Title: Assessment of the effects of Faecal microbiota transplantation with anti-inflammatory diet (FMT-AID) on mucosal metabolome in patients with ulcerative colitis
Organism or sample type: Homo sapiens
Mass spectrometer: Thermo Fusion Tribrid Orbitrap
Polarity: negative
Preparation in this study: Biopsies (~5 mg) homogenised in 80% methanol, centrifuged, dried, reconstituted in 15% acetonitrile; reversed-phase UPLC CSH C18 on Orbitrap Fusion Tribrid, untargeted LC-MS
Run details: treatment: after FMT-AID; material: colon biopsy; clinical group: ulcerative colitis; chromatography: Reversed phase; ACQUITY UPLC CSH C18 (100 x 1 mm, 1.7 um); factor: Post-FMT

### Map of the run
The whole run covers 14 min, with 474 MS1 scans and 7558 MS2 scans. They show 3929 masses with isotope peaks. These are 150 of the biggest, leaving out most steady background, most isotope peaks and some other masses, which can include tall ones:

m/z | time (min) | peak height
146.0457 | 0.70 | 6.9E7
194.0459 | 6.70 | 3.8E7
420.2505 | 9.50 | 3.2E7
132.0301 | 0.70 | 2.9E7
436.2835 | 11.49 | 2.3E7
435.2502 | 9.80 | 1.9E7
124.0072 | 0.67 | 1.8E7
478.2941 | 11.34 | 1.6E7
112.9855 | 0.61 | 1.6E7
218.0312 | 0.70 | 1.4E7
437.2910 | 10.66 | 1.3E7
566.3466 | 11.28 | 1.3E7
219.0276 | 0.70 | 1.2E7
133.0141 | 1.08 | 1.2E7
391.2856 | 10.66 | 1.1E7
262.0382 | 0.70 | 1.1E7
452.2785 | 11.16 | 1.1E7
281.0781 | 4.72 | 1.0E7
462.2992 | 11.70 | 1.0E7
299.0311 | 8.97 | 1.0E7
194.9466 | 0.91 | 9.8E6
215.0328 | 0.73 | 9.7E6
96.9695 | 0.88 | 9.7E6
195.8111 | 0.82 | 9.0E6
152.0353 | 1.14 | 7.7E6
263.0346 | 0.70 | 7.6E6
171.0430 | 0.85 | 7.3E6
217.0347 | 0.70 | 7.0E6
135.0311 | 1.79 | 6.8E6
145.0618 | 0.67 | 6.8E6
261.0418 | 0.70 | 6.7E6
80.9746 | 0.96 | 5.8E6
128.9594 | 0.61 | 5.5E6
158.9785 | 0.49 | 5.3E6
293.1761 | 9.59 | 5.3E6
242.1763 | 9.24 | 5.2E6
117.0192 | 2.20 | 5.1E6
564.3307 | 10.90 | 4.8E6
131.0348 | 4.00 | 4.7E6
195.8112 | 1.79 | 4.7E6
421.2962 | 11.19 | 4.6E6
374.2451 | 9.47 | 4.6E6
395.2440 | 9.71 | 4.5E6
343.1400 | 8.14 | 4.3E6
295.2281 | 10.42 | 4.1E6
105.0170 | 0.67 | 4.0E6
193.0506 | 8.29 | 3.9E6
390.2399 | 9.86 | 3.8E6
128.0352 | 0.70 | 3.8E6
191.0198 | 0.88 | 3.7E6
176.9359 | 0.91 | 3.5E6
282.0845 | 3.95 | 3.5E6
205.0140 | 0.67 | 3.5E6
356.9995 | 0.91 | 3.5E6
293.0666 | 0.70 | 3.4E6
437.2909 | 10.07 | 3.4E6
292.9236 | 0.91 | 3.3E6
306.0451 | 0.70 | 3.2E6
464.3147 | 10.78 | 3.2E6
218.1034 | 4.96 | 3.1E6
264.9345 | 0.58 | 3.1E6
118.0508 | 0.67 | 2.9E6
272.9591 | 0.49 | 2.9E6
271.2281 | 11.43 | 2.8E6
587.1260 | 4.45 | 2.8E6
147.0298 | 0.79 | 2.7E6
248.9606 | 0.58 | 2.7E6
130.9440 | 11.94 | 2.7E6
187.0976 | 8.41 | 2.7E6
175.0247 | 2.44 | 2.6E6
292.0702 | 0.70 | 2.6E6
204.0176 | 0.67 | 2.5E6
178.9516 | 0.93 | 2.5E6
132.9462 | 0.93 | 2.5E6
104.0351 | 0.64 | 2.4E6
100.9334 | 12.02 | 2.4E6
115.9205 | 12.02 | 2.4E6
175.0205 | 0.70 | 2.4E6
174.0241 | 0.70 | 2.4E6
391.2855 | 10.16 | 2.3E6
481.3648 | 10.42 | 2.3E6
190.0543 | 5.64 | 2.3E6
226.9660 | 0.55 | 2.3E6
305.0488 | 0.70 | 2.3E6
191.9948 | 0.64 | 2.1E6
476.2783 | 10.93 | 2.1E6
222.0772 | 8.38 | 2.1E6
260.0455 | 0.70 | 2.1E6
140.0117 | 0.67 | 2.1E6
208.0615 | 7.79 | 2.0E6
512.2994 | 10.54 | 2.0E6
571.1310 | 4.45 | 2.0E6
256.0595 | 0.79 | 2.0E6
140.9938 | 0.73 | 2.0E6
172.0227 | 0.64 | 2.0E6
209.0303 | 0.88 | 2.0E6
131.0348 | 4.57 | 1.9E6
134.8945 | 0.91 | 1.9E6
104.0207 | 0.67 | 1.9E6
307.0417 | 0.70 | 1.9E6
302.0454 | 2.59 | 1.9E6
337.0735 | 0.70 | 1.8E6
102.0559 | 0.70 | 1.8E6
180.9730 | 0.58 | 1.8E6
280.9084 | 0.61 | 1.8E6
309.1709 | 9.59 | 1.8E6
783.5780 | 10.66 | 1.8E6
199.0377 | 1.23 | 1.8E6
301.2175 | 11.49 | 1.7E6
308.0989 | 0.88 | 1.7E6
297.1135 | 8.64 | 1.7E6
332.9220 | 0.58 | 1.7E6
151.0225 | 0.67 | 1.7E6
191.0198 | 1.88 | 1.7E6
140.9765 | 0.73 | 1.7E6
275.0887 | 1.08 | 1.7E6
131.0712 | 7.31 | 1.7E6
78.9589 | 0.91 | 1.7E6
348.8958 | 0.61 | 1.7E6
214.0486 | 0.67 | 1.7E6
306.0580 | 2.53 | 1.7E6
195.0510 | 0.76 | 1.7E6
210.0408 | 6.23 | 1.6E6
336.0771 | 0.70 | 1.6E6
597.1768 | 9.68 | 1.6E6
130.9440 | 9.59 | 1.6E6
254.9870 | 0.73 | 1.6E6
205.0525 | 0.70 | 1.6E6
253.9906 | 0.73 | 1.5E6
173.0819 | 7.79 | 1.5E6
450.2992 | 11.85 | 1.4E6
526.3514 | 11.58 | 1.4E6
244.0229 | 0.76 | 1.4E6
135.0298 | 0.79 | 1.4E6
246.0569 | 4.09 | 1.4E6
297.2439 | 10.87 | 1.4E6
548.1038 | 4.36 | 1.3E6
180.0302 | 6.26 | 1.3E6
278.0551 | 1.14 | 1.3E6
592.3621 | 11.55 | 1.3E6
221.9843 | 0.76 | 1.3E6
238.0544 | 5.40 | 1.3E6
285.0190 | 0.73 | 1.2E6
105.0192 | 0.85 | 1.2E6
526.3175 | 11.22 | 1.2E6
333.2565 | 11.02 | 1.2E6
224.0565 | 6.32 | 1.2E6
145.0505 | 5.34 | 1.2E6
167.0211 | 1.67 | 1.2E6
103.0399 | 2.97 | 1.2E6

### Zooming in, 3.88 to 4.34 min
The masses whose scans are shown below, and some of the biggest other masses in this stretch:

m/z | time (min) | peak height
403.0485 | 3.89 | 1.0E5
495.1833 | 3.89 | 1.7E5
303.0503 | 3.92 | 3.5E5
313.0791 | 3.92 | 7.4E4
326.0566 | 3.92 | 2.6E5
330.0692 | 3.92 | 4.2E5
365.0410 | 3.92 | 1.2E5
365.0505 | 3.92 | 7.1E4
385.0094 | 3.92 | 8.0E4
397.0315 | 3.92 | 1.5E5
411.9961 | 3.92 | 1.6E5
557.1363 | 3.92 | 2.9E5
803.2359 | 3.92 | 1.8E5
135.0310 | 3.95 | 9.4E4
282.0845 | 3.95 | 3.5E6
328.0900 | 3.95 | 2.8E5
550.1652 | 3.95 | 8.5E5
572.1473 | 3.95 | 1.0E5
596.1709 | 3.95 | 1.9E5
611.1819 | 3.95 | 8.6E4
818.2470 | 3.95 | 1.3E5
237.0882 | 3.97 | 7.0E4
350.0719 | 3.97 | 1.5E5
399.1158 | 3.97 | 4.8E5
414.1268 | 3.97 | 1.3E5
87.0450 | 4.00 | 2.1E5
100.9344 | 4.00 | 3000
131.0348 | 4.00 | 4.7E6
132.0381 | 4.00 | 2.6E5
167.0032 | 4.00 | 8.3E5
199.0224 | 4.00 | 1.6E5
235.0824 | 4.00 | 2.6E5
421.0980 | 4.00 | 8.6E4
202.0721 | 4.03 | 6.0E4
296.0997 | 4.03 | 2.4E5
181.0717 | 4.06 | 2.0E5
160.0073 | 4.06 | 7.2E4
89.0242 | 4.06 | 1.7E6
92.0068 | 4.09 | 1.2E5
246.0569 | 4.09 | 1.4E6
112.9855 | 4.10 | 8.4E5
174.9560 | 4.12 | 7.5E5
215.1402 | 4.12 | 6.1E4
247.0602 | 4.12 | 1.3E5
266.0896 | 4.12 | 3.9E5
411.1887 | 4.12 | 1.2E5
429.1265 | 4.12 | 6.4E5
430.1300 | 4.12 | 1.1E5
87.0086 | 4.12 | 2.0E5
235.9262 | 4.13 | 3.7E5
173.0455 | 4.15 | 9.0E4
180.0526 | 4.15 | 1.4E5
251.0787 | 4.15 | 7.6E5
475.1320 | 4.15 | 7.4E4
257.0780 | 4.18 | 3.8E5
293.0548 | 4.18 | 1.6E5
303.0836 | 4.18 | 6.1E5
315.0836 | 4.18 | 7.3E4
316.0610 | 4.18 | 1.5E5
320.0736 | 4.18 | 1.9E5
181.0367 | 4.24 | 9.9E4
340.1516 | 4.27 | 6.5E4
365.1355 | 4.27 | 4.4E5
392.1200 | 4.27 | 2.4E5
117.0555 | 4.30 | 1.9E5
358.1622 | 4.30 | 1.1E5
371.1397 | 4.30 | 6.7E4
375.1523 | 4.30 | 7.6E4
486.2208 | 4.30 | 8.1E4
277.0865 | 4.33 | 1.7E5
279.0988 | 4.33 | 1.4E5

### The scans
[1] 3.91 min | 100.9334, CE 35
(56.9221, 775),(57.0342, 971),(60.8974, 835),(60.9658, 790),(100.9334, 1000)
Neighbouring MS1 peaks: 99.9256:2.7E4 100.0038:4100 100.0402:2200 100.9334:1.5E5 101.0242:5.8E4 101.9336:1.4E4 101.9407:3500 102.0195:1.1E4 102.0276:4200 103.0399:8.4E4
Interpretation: Likely inorganic or metal-containing ion.

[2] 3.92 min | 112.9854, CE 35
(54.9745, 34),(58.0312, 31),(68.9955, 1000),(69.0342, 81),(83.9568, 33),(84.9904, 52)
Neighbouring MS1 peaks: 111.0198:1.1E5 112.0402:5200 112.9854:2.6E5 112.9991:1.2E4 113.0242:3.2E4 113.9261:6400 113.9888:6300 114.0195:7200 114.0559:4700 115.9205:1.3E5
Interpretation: [M-H]- of C2HF3O2, probably Trifluoroacetic acid, O=C(O)C(F)(F)F. Likely class: Carboxylic acids and derivatives.
Peak formulas, by exact mass:
  68.9955: CF3- (loss of CO2)
  84.9904: CF3O- (loss of CO)
Ranked candidates for C2HF3O2 [M-H]-:
  Trifluoroacetic acid, O=C(O)C(F)(F)F: 0.81
  other: 0.19

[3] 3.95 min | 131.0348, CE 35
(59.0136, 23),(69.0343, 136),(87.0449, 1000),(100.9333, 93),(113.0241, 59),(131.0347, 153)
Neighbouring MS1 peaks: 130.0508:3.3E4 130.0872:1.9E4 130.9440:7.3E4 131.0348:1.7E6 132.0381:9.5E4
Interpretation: The ion is C5H7O4-. Likely class: Fatty Acyls.
Peak formulas, by exact mass:
  69.0343: C4H5O- (loss of CH2O3)
  87.0449: C4H7O2- (loss of CO2)
  113.0241: C5H5O3- (loss of H2O)
  131.0347: C5H7O4- (precursor)

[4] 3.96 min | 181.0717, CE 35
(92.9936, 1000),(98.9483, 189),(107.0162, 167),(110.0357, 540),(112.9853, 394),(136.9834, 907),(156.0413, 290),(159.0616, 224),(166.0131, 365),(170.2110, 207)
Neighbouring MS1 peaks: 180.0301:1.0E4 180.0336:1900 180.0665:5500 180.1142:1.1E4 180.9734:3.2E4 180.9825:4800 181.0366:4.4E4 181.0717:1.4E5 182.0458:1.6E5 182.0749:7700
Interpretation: Tentative composition C6H13O6-. This scan alone may not settle the call. Some main peaks are unassigned, so the spectrum may be mixed.

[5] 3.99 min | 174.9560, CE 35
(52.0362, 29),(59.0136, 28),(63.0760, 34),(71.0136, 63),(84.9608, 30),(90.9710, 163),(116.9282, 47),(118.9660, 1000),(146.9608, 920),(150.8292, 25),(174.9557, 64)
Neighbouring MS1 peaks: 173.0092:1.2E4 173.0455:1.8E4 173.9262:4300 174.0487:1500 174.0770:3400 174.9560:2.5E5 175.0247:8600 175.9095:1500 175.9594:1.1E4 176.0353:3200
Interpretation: Reads as calcium adduct ion (CaC3H3O6-).

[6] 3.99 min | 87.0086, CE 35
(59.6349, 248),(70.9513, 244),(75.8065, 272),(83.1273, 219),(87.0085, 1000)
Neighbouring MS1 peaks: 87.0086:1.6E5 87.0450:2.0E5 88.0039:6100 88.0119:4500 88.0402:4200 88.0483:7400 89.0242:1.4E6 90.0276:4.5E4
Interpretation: Tentative composition C3H3O3-. Possibly formed in the source. The spectrum may be mixed.

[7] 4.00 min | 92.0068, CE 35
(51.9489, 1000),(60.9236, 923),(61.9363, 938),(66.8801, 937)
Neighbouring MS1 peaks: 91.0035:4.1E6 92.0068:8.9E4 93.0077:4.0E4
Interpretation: Likely inorganic or metal-containing ion.

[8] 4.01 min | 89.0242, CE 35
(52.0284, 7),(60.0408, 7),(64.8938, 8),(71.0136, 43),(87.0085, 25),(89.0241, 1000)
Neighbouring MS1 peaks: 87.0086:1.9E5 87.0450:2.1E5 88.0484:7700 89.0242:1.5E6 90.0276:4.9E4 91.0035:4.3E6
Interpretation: Tentatively Lactic acid, CC(O)C(=O)O (C3H6O3, [M-H]-).

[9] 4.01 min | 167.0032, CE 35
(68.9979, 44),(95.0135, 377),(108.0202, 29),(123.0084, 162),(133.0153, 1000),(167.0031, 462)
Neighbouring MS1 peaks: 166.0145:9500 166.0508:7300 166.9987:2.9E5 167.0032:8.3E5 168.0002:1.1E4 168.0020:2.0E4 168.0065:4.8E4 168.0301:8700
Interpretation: Losses from the precursor: H2S to 133.0153.

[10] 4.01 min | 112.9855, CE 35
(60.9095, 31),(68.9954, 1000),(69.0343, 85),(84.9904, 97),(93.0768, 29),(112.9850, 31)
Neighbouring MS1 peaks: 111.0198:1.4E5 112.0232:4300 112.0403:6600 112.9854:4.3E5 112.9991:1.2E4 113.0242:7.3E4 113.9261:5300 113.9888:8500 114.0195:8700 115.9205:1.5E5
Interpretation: [M-H]- of C2HF3O2, probably Trifluoroacetic acid, O=C(O)C(F)(F)F. Likely class: Carboxylic acids and derivatives.
Peak formulas, by exact mass:
  68.9954: CF3- (loss of CO2)
  84.9904: CF3O- (loss of CO)
  112.9850: C2F3O2- (precursor)
Ranked candidates for C2HF3O2 [M-H]-:
  Trifluoroacetic acid, O=C(O)C(F)(F)F: 0.81
  other: 0.19

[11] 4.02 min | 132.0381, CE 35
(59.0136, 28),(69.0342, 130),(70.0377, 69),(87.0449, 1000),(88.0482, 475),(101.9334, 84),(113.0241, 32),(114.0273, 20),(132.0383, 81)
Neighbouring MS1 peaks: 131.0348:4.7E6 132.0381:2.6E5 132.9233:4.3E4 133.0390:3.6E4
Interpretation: C5H7O4-; most likely C5H8O4 as [M-H]-. No structure assigned. The selected precursor is its M+1 isotope peak.

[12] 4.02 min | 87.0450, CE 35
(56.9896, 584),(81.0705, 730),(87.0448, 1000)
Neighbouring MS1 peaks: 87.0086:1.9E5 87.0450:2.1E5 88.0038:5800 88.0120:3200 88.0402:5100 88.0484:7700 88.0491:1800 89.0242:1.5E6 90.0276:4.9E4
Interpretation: Elutes with scan 3, which has this ion among its fragments, so it may be a piece broken off in the ion source. From this scan alone: The ion is C4H7O2-. Possibly formed in the source.

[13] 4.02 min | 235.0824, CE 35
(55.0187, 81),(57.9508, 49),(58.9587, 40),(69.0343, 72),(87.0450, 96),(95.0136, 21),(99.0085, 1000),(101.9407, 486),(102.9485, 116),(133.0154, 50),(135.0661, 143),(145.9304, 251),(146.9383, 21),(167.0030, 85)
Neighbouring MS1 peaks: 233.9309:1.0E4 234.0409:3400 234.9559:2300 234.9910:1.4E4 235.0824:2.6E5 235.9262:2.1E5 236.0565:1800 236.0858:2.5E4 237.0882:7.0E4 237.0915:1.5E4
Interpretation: Tentatively O=C(O)CCC(=O)OCC(CO)(CO)CO (C9H16O7, [M-H]-).
Peak formulas, by exact mass:
  55.0187: C3H3O- (loss of C6H12O6)
  69.0343: C4H5O- (loss of C5H10O6)
  87.0450: C4H7O2- (loss of C5H8O5)
  99.0085: C4H3O3- (loss of C5H12O4)
  135.0661: C5H11O4- (loss of C4H4O3)
Ranked candidates for C9H16O7 [M-H]-:
  O=C(O)CCC(=O)OCC(CO)(CO)CO: 0.56
  CC(CO)(OC(=O)CCC(=O)O)C(O)CO: 0.04
  other: 0.40

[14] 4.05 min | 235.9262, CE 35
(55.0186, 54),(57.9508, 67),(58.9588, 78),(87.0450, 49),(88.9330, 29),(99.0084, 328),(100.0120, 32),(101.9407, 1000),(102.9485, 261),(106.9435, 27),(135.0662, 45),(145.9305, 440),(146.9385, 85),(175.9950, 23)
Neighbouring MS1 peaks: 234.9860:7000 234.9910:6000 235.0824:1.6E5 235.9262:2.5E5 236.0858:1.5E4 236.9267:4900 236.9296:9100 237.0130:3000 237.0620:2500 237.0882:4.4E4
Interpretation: Likely inorganic or metal-containing ion.

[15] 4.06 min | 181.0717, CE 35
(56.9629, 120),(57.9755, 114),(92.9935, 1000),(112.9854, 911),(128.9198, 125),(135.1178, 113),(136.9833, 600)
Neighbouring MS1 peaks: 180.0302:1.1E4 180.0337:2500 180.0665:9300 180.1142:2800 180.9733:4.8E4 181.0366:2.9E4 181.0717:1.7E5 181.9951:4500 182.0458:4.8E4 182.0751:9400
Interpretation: Tentative composition C6H13O6-. Some main peaks are unassigned, so the spectrum may be mixed.

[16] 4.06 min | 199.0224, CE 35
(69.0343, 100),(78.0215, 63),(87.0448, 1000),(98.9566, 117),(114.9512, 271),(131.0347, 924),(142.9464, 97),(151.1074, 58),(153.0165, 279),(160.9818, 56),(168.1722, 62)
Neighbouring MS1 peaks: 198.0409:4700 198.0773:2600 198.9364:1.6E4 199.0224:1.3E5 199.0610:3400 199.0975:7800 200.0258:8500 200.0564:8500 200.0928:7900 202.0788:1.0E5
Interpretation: The ion is C6H8NaO6-. Likely class: Fatty Acyls. Another ion of the same compound would help confirm this.
Peak formulas, by exact mass:
  69.0343: C4H5O- (loss of C2H3NaO5)
  87.0448: C4H7O2- (loss of C2HNaO4)
  131.0347: C5H7O4- (loss of CHNaO2)
  153.0165: C5H6NaO4- (loss of CH2O2)

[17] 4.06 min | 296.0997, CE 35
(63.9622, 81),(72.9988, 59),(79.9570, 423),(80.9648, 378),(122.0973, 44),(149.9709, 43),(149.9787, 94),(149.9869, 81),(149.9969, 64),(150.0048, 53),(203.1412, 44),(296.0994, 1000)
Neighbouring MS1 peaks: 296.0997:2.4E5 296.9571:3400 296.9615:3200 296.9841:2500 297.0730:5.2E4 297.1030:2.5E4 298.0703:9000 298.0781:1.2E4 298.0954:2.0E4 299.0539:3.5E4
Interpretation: Formula candidates: C11H22NO4S2-, score 0.65. Top candidate: [M-H]- of C11H23NO4S2. Under C11H22NO4S2-: assigned product ions: 150.0048 C4H8NOS2-, 149.9869 C3H4NO4S-, 122.0973 C8H12N-, 80.9648 HO3S-.

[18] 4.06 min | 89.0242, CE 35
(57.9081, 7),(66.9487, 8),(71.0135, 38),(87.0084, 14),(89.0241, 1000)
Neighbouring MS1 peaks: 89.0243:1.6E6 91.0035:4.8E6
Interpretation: C3H5O3-; most likely C3H6O3 as [M-H]-. No structure assigned.
Peak formulas, by exact mass:
  71.0135: C3H3O2- (loss of H2O)
  89.0241: C3H5O3- (precursor)
Ranked candidates for C3H6O3 [M-H]-:
  Dihydroxyacetone, O=C(CO)CO: 0.36
  1,1-dihydroxypropan-2-one, CC(=O)C(O)O: 0.03
  other: 0.61

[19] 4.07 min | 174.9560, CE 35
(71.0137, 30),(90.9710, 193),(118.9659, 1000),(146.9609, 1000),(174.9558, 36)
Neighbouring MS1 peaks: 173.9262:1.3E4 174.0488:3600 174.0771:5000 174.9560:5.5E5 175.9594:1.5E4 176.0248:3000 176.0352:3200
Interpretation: Reads as calcium adduct ion (CaC3H3O6-).

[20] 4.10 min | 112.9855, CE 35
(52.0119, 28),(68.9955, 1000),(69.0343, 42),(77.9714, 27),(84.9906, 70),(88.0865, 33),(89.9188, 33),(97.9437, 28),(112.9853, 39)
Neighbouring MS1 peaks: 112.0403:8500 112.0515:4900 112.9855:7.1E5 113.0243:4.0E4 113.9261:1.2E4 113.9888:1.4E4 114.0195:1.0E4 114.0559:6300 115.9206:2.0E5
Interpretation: [M-H]- of C2HF3O2, probably Trifluoroacetic acid, O=C(O)C(F)(F)F. Likely class: Carboxylic acids and derivatives.
Peak formulas, by exact mass:
  68.9955: CF3- (loss of CO2)
  84.9906: CF3O- (loss of CO)
  112.9853: C2F3O2- (precursor)
Ranked candidates for C2HF3O2 [M-H]-:
  Trifluoroacetic acid, O=C(O)C(F)(F)F: 0.81
  other: 0.19

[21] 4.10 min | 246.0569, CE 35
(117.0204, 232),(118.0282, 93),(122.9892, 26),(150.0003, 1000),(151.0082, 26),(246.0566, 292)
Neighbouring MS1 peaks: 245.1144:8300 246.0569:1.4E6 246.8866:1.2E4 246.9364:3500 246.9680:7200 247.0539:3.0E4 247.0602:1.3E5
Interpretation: Tentative composition C9H8N7S-.
Ranked candidates for C9H9N7S [M-H]-:
  2-methyl-4-(7H-purin-6-ylsulfanyl)-1H-imidazol-5-amine, Cc1nc(Sc2ncnc3nc[nH]c23)c(N)[nH]1: 0.14
  1-methyl-3-(7H-purin-6-ylsulfanyl)pyrazol-4-amine, Cn1cc(N)c(Sc2ncnc3nc[nH]c23)n1: 0.05
  other: 0.81

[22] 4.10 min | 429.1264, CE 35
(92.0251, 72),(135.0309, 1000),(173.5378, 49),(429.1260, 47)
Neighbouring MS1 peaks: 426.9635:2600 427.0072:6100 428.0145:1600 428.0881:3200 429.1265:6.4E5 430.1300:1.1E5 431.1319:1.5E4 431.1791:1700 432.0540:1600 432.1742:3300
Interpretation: [M-H]- of C16H22N4O10; a weak lead is O=c1[nH]cnc2c1ncn2C1OC(CO)C(OC2OC(CO)C(O)C(O)C2O)C1O or something close to it. Likely class: Purine nucleosides.
Peak formulas, by exact mass:
  92.0251: C4H2N3-
  135.0309: C5H3N4O-
  429.1260: C16H21N4O10- (precursor)
Ranked candidates for C16H22N4O10 [M-H]-:
  O=c1[nH]cnc2c1ncn2C1OC(CO)C(OC2OC(CO)C(O)C(O)C2O)C1O: 0.14
  other: 0.86

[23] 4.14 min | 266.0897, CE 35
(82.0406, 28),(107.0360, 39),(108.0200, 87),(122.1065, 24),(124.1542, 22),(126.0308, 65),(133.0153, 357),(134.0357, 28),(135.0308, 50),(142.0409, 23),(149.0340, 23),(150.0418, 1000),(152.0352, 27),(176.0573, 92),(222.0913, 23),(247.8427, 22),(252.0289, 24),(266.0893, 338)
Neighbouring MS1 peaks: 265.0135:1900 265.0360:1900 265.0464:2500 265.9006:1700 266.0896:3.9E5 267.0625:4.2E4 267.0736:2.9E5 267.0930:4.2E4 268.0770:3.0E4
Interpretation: Putatively 2'-Deoxyguanosine (C10H13N5O4, [M-H]-): C1(n2cnc3c(=O)nc(N)[nH]c32)CC(O)C(CO)O1. (Purine nucleosides).
Peak formulas, by exact mass:
  107.0360: C4H3N4- (loss of C6H9NO4)
  108.0200: C4H2N3O- (loss of C6H10N2O3)
  126.0308: C4H4N3O2- (loss of C6H8N2O2)
  150.0418: C5H4N5O- from *n1cnc2c(=O)nc(N)[nH]c21
  176.0573: C7H6N5O- (loss of C3H6O3)
  266.0893: C10H12N5O4- (precursor)

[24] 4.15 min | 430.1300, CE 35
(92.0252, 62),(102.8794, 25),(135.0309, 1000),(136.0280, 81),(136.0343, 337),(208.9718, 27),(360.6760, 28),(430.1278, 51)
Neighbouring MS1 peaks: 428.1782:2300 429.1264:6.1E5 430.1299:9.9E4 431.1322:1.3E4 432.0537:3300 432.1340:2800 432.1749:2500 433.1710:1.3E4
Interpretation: C16H21N4O10-; most likely C16H22N4O10 as [M-H]-. No structure assigned. Likely class: Purine nucleosides. The selected precursor is its M+1 isotope peak.

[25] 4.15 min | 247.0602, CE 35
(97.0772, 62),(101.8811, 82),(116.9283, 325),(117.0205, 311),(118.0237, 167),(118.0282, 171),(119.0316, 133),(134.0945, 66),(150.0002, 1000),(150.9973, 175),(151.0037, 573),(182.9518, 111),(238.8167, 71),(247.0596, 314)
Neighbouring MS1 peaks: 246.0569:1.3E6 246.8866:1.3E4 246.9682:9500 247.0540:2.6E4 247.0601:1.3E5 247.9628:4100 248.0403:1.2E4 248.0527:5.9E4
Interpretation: Tentative composition C9H8N7S-. The selected precursor is its M+1 isotope peak.

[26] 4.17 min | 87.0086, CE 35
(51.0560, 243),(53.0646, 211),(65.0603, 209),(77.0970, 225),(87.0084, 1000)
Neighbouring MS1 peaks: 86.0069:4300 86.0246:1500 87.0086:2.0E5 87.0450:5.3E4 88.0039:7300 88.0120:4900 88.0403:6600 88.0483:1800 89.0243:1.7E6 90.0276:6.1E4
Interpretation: Tentative composition C3H3O3-. Possibly formed in the source.

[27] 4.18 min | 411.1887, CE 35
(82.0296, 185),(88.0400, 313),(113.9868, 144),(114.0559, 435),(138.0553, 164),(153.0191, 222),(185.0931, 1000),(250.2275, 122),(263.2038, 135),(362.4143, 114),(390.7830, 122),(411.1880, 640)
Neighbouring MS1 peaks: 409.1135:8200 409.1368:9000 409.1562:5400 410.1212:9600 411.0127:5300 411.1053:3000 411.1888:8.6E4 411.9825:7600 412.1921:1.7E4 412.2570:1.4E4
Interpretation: C18H27N4O7-; most likely C18H28N4O7 as [M-H]-. No structure assigned. Likely class: Polypeptides.
Peak formulas, by exact mass:
  82.0296: C4H4NO-
  88.0400: C3H6NO2-
  114.0559: C5H8NO2-
  138.0553: C7H8NO2-
  153.0191: C7H5O4-
  185.0931: C8H13N2O3-
  411.1880: C18H27N4O7- (precursor)
Ranked candidates for C18H28N4O7 [M-H]-:
  CC(NC(=O)C1CCCN1C(=O)C1CCCN1C(=O)C(N)CCC(=O)O)C(=O)O (in silico): 0.10
  CC(NC(=O)C1CCCN1C(=O)C(CCC(=O)O)NC(=O)C1CCCN1)C(=O)O (in silico): 0.08
  other: 0.82

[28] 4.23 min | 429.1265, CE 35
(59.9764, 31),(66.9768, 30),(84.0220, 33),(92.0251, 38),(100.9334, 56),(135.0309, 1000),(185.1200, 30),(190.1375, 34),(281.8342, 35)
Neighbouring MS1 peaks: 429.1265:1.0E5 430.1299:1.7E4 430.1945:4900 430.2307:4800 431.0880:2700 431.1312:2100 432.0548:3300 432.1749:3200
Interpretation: Tentative composition C16H21N4O10-.
Peak formulas, by exact mass:
  135.0309: C5H3N4O-

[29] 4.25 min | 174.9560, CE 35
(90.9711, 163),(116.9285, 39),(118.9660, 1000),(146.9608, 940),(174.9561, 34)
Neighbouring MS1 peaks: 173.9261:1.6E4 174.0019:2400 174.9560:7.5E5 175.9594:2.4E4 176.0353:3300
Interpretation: Reads as calcium adduct ion (CaC3H3O6-).

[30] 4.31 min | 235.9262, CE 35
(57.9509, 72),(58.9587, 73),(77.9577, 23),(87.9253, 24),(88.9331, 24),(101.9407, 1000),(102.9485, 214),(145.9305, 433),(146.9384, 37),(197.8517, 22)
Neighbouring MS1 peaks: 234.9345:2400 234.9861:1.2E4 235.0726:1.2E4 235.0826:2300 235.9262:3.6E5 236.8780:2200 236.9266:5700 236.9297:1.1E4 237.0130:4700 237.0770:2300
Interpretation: Likely inorganic or metal-containing ion.

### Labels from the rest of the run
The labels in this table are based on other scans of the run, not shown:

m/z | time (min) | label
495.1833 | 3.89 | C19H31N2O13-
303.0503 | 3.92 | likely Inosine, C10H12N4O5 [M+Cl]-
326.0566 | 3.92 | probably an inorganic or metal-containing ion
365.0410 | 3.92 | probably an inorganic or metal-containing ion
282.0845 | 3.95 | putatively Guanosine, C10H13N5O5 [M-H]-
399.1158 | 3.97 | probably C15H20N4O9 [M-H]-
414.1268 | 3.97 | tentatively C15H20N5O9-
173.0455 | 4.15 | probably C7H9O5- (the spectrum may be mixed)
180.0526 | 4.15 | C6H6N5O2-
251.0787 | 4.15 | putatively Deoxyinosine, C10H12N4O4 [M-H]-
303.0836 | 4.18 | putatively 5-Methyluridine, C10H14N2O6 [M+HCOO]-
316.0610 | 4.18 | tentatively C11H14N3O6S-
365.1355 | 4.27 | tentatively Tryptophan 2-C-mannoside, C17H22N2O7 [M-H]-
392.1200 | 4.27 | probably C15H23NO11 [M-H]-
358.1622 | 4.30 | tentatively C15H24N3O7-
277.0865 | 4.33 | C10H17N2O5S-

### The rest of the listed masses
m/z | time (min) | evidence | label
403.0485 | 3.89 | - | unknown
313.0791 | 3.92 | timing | probably [M+HCOO]- of the molecule that gives 303.0503 (likely Inosine)
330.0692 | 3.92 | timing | probably [M+NO3]- of the molecule that gives 303.0503 (likely Inosine)
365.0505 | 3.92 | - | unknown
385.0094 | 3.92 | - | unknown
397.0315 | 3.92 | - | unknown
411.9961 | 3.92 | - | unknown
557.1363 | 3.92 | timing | probably [2M+Na-2H]- of the molecule that gives 303.0503 (likely Inosine)
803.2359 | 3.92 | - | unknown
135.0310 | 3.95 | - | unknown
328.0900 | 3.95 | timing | probably [M+HCOO]- of the molecule that gives 282.0845 (putatively Guanosine)
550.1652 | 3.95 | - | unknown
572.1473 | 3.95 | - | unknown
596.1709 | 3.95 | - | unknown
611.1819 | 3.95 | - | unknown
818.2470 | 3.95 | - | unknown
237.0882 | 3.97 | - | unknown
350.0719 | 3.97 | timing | probably [M-H+HCOONa]- of the molecule that gives 282.0845 (putatively Guanosine)
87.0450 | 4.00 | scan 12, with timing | C4H7O2-, probably an in-source fragment of the molecule that gives 131.0348 (C5H7O4-)
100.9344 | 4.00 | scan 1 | probably an inorganic or metal-containing ion
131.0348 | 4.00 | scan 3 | C5H7O4-
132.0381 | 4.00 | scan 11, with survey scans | probably an isotope peak of 131.0348
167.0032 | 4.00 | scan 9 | unknown
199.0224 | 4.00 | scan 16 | probably C6H8NaO6-
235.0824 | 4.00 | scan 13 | tentatively O=C(O)CCC(=O)OCC(CO)(CO)CO, C9H16O7 [M-H]-
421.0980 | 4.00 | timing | probably [M+Na-2H]- of the molecule that gives 399.1158 (C15H20N4O9)
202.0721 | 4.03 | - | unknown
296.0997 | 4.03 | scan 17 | unknown
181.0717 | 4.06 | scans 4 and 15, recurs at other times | tentatively C6H13O6- (the spectrum may be mixed) (perhaps background, or a peak's tail)
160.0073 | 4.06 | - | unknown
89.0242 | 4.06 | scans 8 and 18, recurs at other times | tentatively Lactic acid, C3H6O3 [M-H]- (perhaps background, or a peak's tail)
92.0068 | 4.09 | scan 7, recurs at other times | probably an inorganic or metal-containing ion (perhaps background, or a peak's tail)
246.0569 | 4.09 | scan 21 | tentatively C9H8N7S-
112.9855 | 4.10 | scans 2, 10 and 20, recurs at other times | likely Trifluoroacetic acid, C2HF3O2 [M-H]-, usually a lab contaminant (perhaps background, or a peak's tail)
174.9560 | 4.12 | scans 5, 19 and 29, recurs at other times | probably a calcium adduct ion (perhaps background, or a peak's tail)
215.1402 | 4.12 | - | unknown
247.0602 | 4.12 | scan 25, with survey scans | probably an isotope peak of 246.0569
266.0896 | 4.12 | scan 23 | putatively 2'-Deoxyguanosine, C10H13N5O4 [M-H]-
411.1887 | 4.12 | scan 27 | probably C18H28N4O7 [M-H]-
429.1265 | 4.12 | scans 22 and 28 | tentatively O=c1[nH]cnc2c1ncn2C1OC(CO)C(OC2OC(CO)C(O)C(O)C2O)C1O or an isomer, C16H22N4O10 [M-H]-
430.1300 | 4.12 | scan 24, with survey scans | probably an isotope peak of 429.1265
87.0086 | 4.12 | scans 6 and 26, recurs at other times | tentatively C3H3O3- (the spectrum may be mixed) (perhaps background, or a peak's tail)
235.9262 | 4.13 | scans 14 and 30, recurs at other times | probably an inorganic or metal-containing ion (perhaps background, or a peak's tail)
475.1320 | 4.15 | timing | probably [M+HCOO]- of the molecule that gives 429.1265 (C16H22N4O10)
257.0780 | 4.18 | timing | probably [M-H]- of the molecule that gives 303.0836 (putatively 5-Methyluridine)
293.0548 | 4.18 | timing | probably [M+Cl]- of the molecule that gives 303.0836 (putatively 5-Methyluridine)
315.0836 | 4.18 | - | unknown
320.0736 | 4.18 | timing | probably [M+NO3]- of the molecule that gives 303.0836 (putatively 5-Methyluridine)
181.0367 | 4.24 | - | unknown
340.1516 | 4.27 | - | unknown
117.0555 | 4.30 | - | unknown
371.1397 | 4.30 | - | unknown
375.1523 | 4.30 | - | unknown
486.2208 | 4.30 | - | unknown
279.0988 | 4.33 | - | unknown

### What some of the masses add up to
- At 3.92 min, 4 masses probably come from one molecule, likely Inosine (C10H12N4O5): 303.0503 [M+Cl]-, 313.0791 [M+HCOO]-, 330.0692 [M+NO3]- and 557.1363 [2M+Na-2H]-.
- At 3.95 min, 3 masses probably come from one molecule, putatively Guanosine (C10H13N5O5): 282.0845 [M-H]-, 328.0900 [M+HCOO]- and 350.0719 [M-H+HCOONa]-.
- At 3.97 min, 2 masses probably come from one molecule, C15H20N4O9: 399.1158 [M-H]- and 421.0980 [M+Na-2H]-.
- At 4.12 min, 2 masses probably come from one molecule, tentatively O=c1[nH]cnc2c1ncn2C1OC(CO)C(OC2OC(CO)C(O)C(O)C2O)C1O or an isomer (C16H22N4O10): 429.1265 [M-H]- and 475.1320 [M+HCOO]-.
- At 4.18 min, 4 masses probably come from one molecule, putatively 5-Methyluridine (C10H14N2O6): 303.0836 [M+HCOO]-, 257.0780 [M-H]-, 293.0548 [M+Cl]- and 320.0736 [M+NO3]-.